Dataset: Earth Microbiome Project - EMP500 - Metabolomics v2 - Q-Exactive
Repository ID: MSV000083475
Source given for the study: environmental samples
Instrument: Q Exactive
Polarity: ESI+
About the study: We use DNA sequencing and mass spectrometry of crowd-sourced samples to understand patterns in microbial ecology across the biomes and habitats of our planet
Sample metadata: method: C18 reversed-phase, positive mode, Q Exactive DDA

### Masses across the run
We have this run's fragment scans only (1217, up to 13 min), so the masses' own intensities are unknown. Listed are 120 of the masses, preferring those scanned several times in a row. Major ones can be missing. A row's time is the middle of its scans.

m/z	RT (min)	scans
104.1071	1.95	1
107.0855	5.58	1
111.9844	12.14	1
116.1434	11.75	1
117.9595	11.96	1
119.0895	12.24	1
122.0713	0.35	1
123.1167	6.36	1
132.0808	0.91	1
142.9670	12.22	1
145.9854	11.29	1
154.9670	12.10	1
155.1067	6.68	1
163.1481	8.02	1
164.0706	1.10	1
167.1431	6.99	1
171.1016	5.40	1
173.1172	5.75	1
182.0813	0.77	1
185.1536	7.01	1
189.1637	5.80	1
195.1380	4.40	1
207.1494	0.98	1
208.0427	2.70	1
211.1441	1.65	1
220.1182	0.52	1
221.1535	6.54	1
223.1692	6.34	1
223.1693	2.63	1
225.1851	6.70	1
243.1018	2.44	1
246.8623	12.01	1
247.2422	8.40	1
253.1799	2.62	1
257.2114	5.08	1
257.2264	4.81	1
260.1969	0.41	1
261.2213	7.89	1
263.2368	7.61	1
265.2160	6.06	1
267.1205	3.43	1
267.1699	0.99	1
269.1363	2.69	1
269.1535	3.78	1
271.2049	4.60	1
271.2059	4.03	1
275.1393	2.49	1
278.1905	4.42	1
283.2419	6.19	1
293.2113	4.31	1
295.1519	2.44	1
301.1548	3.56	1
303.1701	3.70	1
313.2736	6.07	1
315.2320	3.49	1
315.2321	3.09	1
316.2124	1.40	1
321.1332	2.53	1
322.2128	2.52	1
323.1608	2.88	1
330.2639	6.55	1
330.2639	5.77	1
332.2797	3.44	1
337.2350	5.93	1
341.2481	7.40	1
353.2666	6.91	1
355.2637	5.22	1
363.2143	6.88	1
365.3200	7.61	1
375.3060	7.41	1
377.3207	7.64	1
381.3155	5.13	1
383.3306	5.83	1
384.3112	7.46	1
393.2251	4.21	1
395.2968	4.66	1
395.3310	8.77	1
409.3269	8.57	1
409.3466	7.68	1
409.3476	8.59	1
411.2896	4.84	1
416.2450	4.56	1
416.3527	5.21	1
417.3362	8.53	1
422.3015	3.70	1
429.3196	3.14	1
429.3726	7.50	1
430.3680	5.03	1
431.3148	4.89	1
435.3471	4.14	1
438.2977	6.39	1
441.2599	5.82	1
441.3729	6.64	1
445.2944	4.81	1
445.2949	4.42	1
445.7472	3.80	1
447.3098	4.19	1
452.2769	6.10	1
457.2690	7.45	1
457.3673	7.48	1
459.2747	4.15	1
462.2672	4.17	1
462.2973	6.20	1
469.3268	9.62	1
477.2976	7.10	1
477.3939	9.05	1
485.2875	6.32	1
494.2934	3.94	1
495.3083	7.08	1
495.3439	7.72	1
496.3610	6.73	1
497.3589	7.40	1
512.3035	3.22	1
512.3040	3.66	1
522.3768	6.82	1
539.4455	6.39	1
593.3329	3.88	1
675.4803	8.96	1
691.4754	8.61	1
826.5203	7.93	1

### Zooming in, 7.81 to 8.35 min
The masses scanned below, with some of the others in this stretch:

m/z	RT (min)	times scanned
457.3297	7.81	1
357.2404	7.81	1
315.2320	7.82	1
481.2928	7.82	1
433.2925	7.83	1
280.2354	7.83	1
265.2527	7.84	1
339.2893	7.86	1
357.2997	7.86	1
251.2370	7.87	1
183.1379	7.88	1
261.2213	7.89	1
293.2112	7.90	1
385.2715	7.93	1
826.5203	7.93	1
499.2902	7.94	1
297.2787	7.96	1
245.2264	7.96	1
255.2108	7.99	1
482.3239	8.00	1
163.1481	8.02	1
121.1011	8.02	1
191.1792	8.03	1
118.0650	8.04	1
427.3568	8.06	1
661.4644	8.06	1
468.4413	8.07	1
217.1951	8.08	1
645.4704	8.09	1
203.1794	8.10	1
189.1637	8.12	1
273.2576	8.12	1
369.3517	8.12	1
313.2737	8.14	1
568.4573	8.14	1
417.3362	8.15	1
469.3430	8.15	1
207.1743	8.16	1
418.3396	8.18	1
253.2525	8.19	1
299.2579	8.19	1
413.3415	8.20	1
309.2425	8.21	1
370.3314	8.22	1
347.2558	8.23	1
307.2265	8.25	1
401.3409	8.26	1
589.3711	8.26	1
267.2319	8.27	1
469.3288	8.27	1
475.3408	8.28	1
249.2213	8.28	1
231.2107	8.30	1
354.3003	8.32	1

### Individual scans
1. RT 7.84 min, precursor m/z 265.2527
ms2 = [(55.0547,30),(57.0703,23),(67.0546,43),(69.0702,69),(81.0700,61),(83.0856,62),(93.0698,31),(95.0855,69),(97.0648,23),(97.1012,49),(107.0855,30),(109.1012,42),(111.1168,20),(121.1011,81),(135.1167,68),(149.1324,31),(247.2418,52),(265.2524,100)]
Composition C18H33O+; not identified further. Likely class: Fatty Acyls.
Fragment ions:
  m/z 55.0547 C4H7+
  m/z 57.0703 C4H9+
  m/z 67.0546 C5H7+
  m/z 69.0702 C5H9+
  m/z 81.0700 C6H9+
  m/z 83.0856 C6H11+
  m/z 93.0698 C7H9+
  m/z 95.0855 C7H11+
  m/z 97.0648 C6H9O+
  m/z 97.1012 C7H13+
  m/z 107.0855 C8H11+
  m/z 109.1012 C8H13+
  m/z 111.1168 C8H15+
  m/z 149.1324 C11H17+
  m/z 247.2418 C18H31+
  m/z 265.2524 C18H33O+ precursor

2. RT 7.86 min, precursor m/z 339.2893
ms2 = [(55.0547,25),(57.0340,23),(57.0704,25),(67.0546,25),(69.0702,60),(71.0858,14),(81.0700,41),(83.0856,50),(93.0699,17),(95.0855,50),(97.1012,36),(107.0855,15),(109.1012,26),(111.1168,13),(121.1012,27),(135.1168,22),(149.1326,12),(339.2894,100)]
Composition C21H39O3+; not identified further.
Fragment ions:
  m/z 55.0547 C4H7+
  m/z 57.0340 C3H5O+
  m/z 57.0704 C4H9+
  m/z 67.0546 C5H7+
  m/z 69.0702 C5H9+
  m/z 71.0858 C5H11+
  m/z 81.0700 C6H9+
  m/z 83.0856 C6H11+
  m/z 93.0699 C7H9+
  m/z 95.0855 C7H11+
  m/z 97.1012 C7H13+
  m/z 107.0855 C8H11+
  m/z 109.1012 C8H13+
  m/z 111.1168 C8H15+
  m/z 149.1326 C11H17+
  m/z 339.2894 C21H39O3+ precursor

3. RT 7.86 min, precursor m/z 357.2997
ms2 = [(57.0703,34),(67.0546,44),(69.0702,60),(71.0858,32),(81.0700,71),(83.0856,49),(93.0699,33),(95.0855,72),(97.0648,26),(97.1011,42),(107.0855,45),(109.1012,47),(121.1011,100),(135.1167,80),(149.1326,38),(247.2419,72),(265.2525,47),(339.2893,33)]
Lipid MG 18:1 (C21H40O4, [M+H]+); chains and positions are not fixed.
Fragment ions:
  m/z 57.0703 C4H9+
  m/z 67.0546 C5H7+
  m/z 69.0702 C5H9+
  m/z 71.0858 C5H11+
  m/z 81.0700 C6H9+
  m/z 83.0856 C6H11+
  m/z 93.0699 C7H9+
  m/z 95.0855 C7H11+
  m/z 97.0648 C6H9O+
  m/z 97.1011 C7H13+
  m/z 107.0855 C8H11+
  m/z 109.1012 C8H13+
  m/z 149.1326 C11H17+
  m/z 247.2419 C18H31+
  m/z 265.2525 C18H33O+
  m/z 339.2893 C21H39O3+

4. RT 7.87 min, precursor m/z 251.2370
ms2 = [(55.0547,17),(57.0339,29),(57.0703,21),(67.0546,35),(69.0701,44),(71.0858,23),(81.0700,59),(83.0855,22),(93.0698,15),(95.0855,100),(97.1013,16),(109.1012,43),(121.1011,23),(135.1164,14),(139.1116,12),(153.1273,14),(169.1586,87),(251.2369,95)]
C17H31O+; most likely C17H30O as [M+H]+. No structure assigned. Likely class: Organooxygen compounds.
Fragment ions:
  m/z 55.0547 C4H7+
  m/z 57.0339 C3H5O+
  m/z 57.0703 C4H9+
  m/z 67.0546 C5H7+
  m/z 69.0701 C5H9+
  m/z 71.0858 C5H11+
  m/z 81.0700 C6H9+
  m/z 83.0855 C6H11+
  m/z 93.0698 C7H9+
  m/z 95.0855 C7H11+
  m/z 97.1013 C7H13+
  m/z 109.1012 C8H13+
  m/z 139.1116 C9H15O+
  m/z 153.1273 C10H17O+
  m/z 169.1586 C11H21O+
  m/z 251.2369 C17H31O+ precursor
Ranked candidates for C17H30O [M+H]+:
  CCCCCCCCC(=O)C=CC1CCCCC1 (in silico) (0.11)
  none of these (0.89)

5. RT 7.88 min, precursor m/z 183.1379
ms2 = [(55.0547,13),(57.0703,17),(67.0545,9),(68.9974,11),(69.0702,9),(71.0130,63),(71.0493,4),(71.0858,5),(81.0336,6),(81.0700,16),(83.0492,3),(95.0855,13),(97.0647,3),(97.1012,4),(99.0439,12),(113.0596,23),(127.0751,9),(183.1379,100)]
Composition C11H19O2+; not identified further.
Fragment ions:
  m/z 55.0547 C4H7+
  m/z 57.0703 C4H9+
  m/z 67.0545 C5H7+
  m/z 68.9974 C3HO2+
  m/z 69.0702 C5H9+
  m/z 71.0130 C3H3O2+
  m/z 71.0493 C4H7O+
  m/z 71.0858 C5H11+
  m/z 81.0336 C5H5O+
  m/z 81.0700 C6H9+
  m/z 83.0492 C5H7O+
  m/z 95.0855 C7H11+
  m/z 97.0647 C6H9O+
  m/z 97.1012 C7H13+
  m/z 99.0439 C5H7O2+
  m/z 113.0596 C6H9O2+
  m/z 127.0751 C7H11O2+
  m/z 183.1379 C11H19O2+ precursor

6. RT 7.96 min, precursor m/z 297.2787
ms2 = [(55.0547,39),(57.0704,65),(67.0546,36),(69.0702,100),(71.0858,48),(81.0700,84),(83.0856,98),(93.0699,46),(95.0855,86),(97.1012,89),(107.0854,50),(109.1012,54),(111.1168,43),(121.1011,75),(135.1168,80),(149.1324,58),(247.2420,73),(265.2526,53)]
A weak lead: FA 18:1 methyl ester, C19H36O2, [M+H]+.
Fragment ions:
  m/z 55.0547 C4H7+
  m/z 57.0704 C4H9+
  m/z 67.0546 C5H7+
  m/z 69.0702 C5H9+
  m/z 71.0858 C5H11+
  m/z 81.0700 C6H9+
  m/z 83.0856 C6H11+
  m/z 93.0699 C7H9+
  m/z 95.0855 C7H11+
  m/z 97.1012 C7H13+
  m/z 107.0854 C8H11+
  m/z 109.1012 C8H13+
  m/z 111.1168 C8H15+
  m/z 149.1324 C11H17+
  m/z 247.2420 C18H31+
  m/z 265.2526 C18H33O+

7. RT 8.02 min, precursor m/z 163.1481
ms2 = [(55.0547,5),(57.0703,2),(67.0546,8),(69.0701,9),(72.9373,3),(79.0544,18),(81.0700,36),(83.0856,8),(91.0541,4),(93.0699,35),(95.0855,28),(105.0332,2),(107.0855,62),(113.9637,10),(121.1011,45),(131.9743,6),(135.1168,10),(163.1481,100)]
Composition C12H19+; not identified further.
Fragment ions:
  m/z 55.0547 C4H7+
  m/z 67.0546 C5H7+
  m/z 69.0701 C5H9+
  m/z 79.0544 C6H7+
  m/z 81.0700 C6H9+
  m/z 83.0856 C6H11+
  m/z 91.0541 C7H7+
  m/z 93.0699 C7H9+
  m/z 95.0855 C7H11+
  m/z 107.0855 C8H11+
  m/z 163.1481 C12H19+ precursor

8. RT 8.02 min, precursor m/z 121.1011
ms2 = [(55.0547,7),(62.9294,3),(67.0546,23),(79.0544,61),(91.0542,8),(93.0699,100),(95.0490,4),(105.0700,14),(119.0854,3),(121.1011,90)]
Composition C9H13+; not identified further.
Fragment ions:
  m/z 55.0547 C4H7+
  m/z 67.0546 C5H7+
  m/z 79.0544 C6H7+
  m/z 91.0542 C7H7+
  m/z 93.0699 C7H9+
  m/z 105.0700 C8H9+

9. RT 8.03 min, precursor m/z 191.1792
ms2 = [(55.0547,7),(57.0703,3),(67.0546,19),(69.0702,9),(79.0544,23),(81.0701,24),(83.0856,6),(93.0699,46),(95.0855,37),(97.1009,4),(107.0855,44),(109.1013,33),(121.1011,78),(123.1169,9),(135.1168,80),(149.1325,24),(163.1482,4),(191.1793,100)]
Composition C14H23+; not identified further.
Fragment ions:
  m/z 55.0547 C4H7+
  m/z 57.0703 C4H9+
  m/z 67.0546 C5H7+
  m/z 69.0702 C5H9+
  m/z 79.0544 C6H7+
  m/z 81.0701 C6H9+
  m/z 83.0856 C6H11+
  m/z 93.0699 C7H9+
  m/z 95.0855 C7H11+
  m/z 97.1009 C7H13+
  m/z 107.0855 C8H11+
  m/z 109.1013 C8H13+
  m/z 123.1169 C9H15+
  m/z 149.1325 C11H17+
  m/z 163.1482 C12H19+
  m/z 191.1793 C14H23+ precursor

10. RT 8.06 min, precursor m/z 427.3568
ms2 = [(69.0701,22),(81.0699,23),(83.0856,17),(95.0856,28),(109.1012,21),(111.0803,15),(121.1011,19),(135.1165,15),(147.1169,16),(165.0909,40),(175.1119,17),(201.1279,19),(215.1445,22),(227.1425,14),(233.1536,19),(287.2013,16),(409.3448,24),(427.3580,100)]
Composition C29H47O2+; not identified further. Likely class: Steroids and steroid derivatives.
Fragment ions:
  m/z 69.0701 C5H9+
  m/z 81.0699 C6H9+
  m/z 83.0856 C6H11+
  m/z 95.0856 C7H11+
  m/z 109.1012 C8H13+
  m/z 111.0803 C7H11O+
  m/z 147.1169 C11H15+
  m/z 165.0909 C10H13O2+
  m/z 175.1119 C12H15O+
  m/z 201.1279 C14H17O+
  m/z 227.1425 C16H19O+
  m/z 233.1536 C15H21O2+
  m/z 287.2013 C19H27O2+
  m/z 427.3580 C29H47O2+ precursor
Ranked candidates for C29H46O2 [M+H]+:
  Stigmast-4-ene-3,6-dione, CCC(CCC(C)C1CCC2C3CC(=O)C4=CC(=O)CCC4(C)C3CCC12C)C(C)C (0.15)
  CCC(CCC(C)C1CCC2(C)C1CCC1C2CC(=O)C2=CC(=O)CCC21C)C(C)C (0.03)
  none of these (0.82)

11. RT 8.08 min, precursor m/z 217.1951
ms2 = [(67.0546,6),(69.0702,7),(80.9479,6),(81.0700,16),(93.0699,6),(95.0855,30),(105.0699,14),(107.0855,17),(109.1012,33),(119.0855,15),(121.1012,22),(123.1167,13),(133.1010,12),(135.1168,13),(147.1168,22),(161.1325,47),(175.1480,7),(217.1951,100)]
Composition C16H25+; not identified further.
Fragment ions:
  m/z 67.0546 C5H7+
  m/z 69.0702 C5H9+
  m/z 81.0700 C6H9+
  m/z 93.0699 C7H9+
  m/z 95.0855 C7H11+
  m/z 105.0699 C8H9+
  m/z 107.0855 C8H11+
  m/z 109.1012 C8H13+
  m/z 119.0855 C9H11+
  m/z 123.1167 C9H15+
  m/z 147.1168 C11H15+
  m/z 161.1325 C12H17+
  m/z 175.1480 C13H19+
  m/z 217.1951 C16H25+ precursor

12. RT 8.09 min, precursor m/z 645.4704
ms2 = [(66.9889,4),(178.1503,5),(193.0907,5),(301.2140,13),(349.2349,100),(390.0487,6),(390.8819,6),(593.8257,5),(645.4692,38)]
Best ion formula, uncertain: C37H66NaO7+.
Fragment ions:
  m/z 301.2140 C18H30NaO2+
  m/z 349.2349 C19H34NaO4+
  m/z 645.4692 C37H66NaO7+ precursor
Ranked candidates for C37H66O7 [M+Na]+:
  Bullatacin, CCCCCCCCCCC(O)C1CCC(C2CCC(C(O)CCCCCCCCCCC(O)CC3=CC(C)OC3=O)O2)O1 (0.28)
  none of these (0.72)

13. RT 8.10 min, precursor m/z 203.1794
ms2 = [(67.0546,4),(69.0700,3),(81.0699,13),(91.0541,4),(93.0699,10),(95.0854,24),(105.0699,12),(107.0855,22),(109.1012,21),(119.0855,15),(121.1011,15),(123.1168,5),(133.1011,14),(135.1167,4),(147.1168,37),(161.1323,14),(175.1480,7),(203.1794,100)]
Composition C15H23+; not identified further.
Fragment ions:
  m/z 67.0546 C5H7+
  m/z 69.0700 C5H9+
  m/z 81.0699 C6H9+
  m/z 91.0541 C7H7+
  m/z 93.0699 C7H9+
  m/z 95.0854 C7H11+
  m/z 105.0699 C8H9+
  m/z 107.0855 C8H11+
  m/z 109.1012 C8H13+
  m/z 119.0855 C9H11+
  m/z 123.1168 C9H15+
  m/z 147.1168 C11H15+
  m/z 161.1323 C12H17+
  m/z 175.1480 C13H19+
  m/z 203.1794 C15H23+ precursor

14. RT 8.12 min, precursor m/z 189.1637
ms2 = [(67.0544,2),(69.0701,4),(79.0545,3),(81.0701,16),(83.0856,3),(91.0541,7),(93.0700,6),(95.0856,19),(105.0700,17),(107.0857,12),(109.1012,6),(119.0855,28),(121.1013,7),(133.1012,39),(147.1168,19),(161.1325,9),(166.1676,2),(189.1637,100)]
Composition C14H21+; not identified further. May be an in-source fragment.
Fragment ions:
  m/z 67.0544 C5H7+
  m/z 69.0701 C5H9+
  m/z 79.0545 C6H7+
  m/z 81.0701 C6H9+
  m/z 83.0856 C6H11+
  m/z 91.0541 C7H7+
  m/z 93.0700 C7H9+
  m/z 95.0856 C7H11+
  m/z 105.0700 C8H9+
  m/z 107.0857 C8H11+
  m/z 109.1012 C8H13+
  m/z 119.0855 C9H11+
  m/z 147.1168 C11H15+
  m/z 161.1325 C12H17+
  m/z 189.1637 C14H21+ precursor

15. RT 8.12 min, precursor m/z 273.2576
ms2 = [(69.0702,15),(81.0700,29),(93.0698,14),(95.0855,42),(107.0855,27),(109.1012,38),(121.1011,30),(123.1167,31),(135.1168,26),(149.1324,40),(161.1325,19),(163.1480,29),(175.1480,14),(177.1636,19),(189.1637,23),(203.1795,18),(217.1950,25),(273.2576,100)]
Composition C20H33+; not identified further.
Fragment ions:
  m/z 69.0702 C5H9+
  m/z 81.0700 C6H9+
  m/z 93.0698 C7H9+
  m/z 95.0855 C7H11+
  m/z 107.0855 C8H11+
  m/z 109.1012 C8H13+
  m/z 123.1167 C9H15+
  m/z 149.1324 C11H17+
  m/z 161.1325 C12H17+
  m/z 163.1480 C12H19+
  m/z 175.1480 C13H19+
  m/z 177.1636 C13H21+
  m/z 189.1637 C14H21+
  m/z 203.1795 C15H23+
  m/z 217.1950 C16H25+
  m/z 273.2576 C20H33+ precursor

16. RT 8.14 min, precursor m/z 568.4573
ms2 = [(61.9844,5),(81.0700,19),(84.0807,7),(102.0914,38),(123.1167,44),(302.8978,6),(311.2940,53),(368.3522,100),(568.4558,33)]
Composition C33H62NO6+; not identified further.
Fragment ions:
  m/z 81.0700 C6H9+
  m/z 84.0807 C5H10N+
  m/z 102.0914 C5H12NO+
  m/z 123.1167 C9H15+
  m/z 311.2940 C20H39O2+
  m/z 368.3522 C23H46NO2+
  m/z 568.4558 C33H62NO6+ precursor

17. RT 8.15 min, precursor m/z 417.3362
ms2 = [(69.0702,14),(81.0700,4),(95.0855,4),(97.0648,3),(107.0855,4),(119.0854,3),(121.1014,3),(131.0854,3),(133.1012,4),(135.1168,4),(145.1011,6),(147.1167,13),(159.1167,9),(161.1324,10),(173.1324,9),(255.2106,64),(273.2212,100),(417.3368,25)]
Level 2: Tigogenin | C27H44O3 | [M+H]+ | CC1CCC2(OC1)OC1CC3C4CCC5CC(O)CCC5(C)C4CCC3(C)C1C2C.
Fragment ions:
  m/z 69.0702 C5H9+
  m/z 81.0700 C6H9+
  m/z 95.0855 C7H11+
  m/z 97.0648 C6H9O+
  m/z 131.0854 C10H11+
  m/z 145.1011 C11H13+
  m/z 147.1167 C11H15+
  m/z 159.1167 C12H15+
  m/z 161.1324 C12H17+
  m/z 173.1324 C13H17+
  m/z 255.2106 C19H27+
  m/z 273.2212 C19H29O+
  m/z 417.3368 C27H45O3+ precursor

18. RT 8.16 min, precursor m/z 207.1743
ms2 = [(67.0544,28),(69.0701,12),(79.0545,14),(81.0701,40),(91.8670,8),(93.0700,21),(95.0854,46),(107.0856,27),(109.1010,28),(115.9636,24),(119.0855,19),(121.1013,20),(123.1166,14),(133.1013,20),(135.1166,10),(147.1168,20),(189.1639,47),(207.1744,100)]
Composition C14H23O+; not identified further.
Fragment ions:
  m/z 67.0544 C5H7+
  m/z 69.0701 C5H9+
  m/z 79.0545 C6H7+
  m/z 81.0701 C6H9+
  m/z 93.0700 C7H9+
  m/z 95.0854 C7H11+
  m/z 107.0856 C8H11+
  m/z 109.1010 C8H13+
  m/z 119.0855 C9H11+
  m/z 123.1166 C9H15+
  m/z 147.1168 C11H15+
  m/z 189.1639 C14H21+
  m/z 207.1744 C14H23O+ precursor

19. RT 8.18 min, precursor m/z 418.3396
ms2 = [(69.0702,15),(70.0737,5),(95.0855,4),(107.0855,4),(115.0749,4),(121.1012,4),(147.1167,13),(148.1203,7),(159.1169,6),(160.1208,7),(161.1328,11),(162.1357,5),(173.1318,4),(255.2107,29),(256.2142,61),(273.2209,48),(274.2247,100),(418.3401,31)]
Composition C27H45O3+; not identified further. What was isolated is the M+1 isotope of that ion.

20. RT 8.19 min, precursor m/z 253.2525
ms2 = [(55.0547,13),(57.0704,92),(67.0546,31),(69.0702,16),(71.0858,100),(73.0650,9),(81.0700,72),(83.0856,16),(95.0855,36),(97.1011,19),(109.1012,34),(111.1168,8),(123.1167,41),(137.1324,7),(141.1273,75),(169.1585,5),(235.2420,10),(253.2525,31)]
Composition C17H33O+; not identified further. Likely class: Fatty Acyls.
Fragment ions:
  m/z 55.0547 C4H7+
  m/z 57.0704 C4H9+
  m/z 67.0546 C5H7+
  m/z 69.0702 C5H9+
  m/z 71.0858 C5H11+
  m/z 73.0650 C4H9O+
  m/z 81.0700 C6H9+
  m/z 83.0856 C6H11+
  m/z 95.0855 C7H11+
  m/z 97.1011 C7H13+
  m/z 109.1012 C8H13+
  m/z 111.1168 C8H15+
  m/z 123.1167 C9H15+
  m/z 137.1324 C10H17+
  m/z 141.1273 C9H17O+
  m/z 169.1585 C11H21O+
  m/z 235.2420 C17H31+
  m/z 253.2525 C17H33O+ precursor

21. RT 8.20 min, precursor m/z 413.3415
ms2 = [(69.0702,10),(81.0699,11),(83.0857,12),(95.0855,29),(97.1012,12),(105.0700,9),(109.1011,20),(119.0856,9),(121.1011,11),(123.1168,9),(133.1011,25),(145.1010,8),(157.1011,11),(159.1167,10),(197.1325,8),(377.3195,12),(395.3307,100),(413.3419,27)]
Composition C28H45O2+; not identified further.
Fragment ions:
  m/z 69.0702 C5H9+
  m/z 81.0699 C6H9+
  m/z 83.0857 C6H11+
  m/z 95.0855 C7H11+
  m/z 97.1012 C7H13+
  m/z 105.0700 C8H9+
  m/z 109.1011 C8H13+
  m/z 119.0856 C9H11+
  m/z 123.1168 C9H15+
  m/z 145.1010 C11H13+
  m/z 157.1011 C12H13+
  m/z 159.1167 C12H15+
  m/z 197.1325 C15H17+
  m/z 377.3195 C28H41+
  m/z 395.3307 C28H43O+
  m/z 413.3419 C28H45O2+ precursor
Ranked candidates for C28H44O2 [M+H]+:
  1alpha-hydroxyvitamin D2, C=C1C(=CC=C2CCCC3(C)C2CCC3C(C)C=CC(C)C(C)C)CC(O)CC1O (0.06)
  3beta-hydroxyergosta-8,24(28)-dien-7-one, C=C(CCC(C)C1CCC2C3=C(CCC21C)C1(C)CCC(O)CC1CC3=O)C(C)C (0.05)
  none of these (0.89)

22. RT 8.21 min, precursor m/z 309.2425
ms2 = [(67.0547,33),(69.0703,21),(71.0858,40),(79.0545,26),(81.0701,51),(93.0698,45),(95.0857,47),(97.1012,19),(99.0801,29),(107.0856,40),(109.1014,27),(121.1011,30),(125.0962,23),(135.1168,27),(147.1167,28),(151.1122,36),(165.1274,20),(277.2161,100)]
Level 3: related to FA 18:3;O, with +CH2 (+14.0157 Da). Ion C19H33O3+, neutral C19H32O3. Reads as one more CH2 (methylated form or homolog). Treat the relationship as a lead only.
Fragment ions:
  m/z 67.0547 C5H7+
  m/z 69.0703 C5H9+
  m/z 71.0858 C5H11+
  m/z 79.0545 C6H7+
  m/z 81.0701 C6H9+
  m/z 93.0698 C7H9+
  m/z 95.0857 C7H11+
  m/z 97.1012 C7H13+
  m/z 99.0801 C6H11O+
  m/z 107.0856 C8H11+
  m/z 109.1014 C8H13+
  m/z 125.0962 C8H13O+
  m/z 147.1167 C11H15+
  m/z 151.1122 C10H15O+
  m/z 165.1274 C11H17O+
  m/z 277.2161 C18H29O2+

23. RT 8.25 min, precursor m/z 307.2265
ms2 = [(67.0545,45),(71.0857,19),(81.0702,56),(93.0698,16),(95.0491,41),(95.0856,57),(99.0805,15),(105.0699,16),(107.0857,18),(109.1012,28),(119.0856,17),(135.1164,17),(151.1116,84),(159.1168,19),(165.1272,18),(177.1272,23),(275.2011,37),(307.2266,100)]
Composition C19H31O3+; not identified further.
Fragment ions:
  m/z 67.0545 C5H7+
  m/z 71.0857 C5H11+
  m/z 81.0702 C6H9+
  m/z 93.0698 C7H9+
  m/z 95.0491 C6H7O+
  m/z 95.0856 C7H11+
  m/z 99.0805 C6H11O+
  m/z 105.0699 C8H9+
  m/z 107.0857 C8H11+
  m/z 109.1012 C8H13+
  m/z 119.0856 C9H11+
  m/z 151.1116 C10H15O+
  m/z 159.1168 C12H15+
  m/z 165.1272 C11H17O+
  m/z 177.1272 C12H17O+
  m/z 275.2011 C18H27O2+
  m/z 307.2266 C19H31O3+ precursor

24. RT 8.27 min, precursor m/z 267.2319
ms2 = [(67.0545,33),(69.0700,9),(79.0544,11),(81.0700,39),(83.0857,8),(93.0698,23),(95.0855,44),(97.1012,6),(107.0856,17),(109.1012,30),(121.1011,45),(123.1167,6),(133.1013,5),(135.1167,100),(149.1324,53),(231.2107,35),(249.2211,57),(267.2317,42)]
Composition C17H31O2+; not identified further.
Fragment ions:
  m/z 67.0545 C5H7+
  m/z 69.0700 C5H9+
  m/z 79.0544 C6H7+
  m/z 81.0700 C6H9+
  m/z 83.0857 C6H11+
  m/z 93.0698 C7H9+
  m/z 95.0855 C7H11+
  m/z 97.1012 C7H13+
  m/z 107.0856 C8H11+
  m/z 109.1012 C8H13+
  m/z 123.1167 C9H15+
  m/z 149.1324 C11H17+
  m/z 231.2107 C17H27+
  m/z 249.2211 C17H29O+
  m/z 267.2317 C17H31O2+ precursor

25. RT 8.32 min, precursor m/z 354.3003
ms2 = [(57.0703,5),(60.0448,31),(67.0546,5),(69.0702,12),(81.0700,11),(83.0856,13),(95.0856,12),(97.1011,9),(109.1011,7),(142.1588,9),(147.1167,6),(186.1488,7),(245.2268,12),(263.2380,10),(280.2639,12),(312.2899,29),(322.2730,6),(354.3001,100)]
Composition C21H40NO3+; not identified further. Likely class: Fatty Acyls.
Fragment ions:
  m/z 57.0703 C4H9+
  m/z 60.0448 C2H6NO+
  m/z 67.0546 C5H7+
  m/z 69.0702 C5H9+
  m/z 81.0700 C6H9+
  m/z 83.0856 C6H11+
  m/z 95.0856 C7H11+
  m/z 97.1011 C7H13+
  m/z 109.1011 C8H13+
  m/z 142.1588 C9H20N+
  m/z 147.1167 C11H15+
  m/z 186.1488 C10H20NO2+
  m/z 245.2268 C18H29+
  m/z 280.2639 C18H34NO+
  m/z 312.2899 C19H38NO2+
  m/z 322.2730 C20H36NO2+
  m/z 354.3001 C21H40NO3+ precursor

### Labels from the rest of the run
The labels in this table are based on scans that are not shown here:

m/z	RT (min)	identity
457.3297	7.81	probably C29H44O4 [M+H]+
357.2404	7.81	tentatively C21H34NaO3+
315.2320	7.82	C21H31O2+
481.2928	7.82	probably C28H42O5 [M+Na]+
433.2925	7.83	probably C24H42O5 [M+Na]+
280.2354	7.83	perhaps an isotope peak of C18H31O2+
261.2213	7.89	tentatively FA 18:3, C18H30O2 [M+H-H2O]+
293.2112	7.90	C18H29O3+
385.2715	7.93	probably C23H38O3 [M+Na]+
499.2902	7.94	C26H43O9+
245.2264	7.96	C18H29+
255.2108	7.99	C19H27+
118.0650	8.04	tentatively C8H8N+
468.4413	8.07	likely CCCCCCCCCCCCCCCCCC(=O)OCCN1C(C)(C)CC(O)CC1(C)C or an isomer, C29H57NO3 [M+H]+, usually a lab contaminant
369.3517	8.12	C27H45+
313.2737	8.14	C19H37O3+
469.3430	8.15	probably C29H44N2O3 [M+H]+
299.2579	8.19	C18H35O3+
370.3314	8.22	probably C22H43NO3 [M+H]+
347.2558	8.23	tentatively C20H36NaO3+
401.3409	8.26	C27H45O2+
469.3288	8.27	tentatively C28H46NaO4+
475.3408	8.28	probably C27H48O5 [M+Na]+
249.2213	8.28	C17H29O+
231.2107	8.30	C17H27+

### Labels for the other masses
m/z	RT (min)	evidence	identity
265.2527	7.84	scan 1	C18H33O+
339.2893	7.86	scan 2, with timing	probably [M+H-H2O]+ of the molecule that gives 357.2997 (MG 18:1)
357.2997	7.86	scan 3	MG 18:1, C21H40O4 [M+H]+
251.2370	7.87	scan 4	probably C17H30O [M+H]+
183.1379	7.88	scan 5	C11H19O2+
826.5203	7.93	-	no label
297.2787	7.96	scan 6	tentatively FA 18:1 methyl ester, C19H36O2 [M+H]+
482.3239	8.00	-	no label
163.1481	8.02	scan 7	C12H19+
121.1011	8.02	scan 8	C9H13+
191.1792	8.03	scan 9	C14H23+
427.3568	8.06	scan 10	C29H47O2+
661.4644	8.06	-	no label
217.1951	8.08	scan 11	C16H25+
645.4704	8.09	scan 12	tentatively C37H66NaO7+
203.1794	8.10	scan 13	C15H23+
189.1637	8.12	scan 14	C14H21+
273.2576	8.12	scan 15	C20H33+
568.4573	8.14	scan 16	C33H62NO6+
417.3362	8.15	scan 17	putatively Tigogenin, C27H44O3 [M+H]+
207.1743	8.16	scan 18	C14H23O+
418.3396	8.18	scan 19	perhaps an isotope peak of C27H45O3+
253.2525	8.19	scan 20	C17H33O+
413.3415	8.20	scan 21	C28H45O2+
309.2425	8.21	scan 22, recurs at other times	C19H33O3+ (perhaps background, or a peak's tail)
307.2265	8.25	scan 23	C19H31O3+
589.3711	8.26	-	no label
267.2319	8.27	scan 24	C17H31O2+
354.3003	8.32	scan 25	C21H40NO3+

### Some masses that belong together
- At 7.86 min, 2 masses probably come from one molecule, MG 18:1 (C21H40O4): 357.2997 [M+H]+ and 339.2893 [M+H-H2O]+.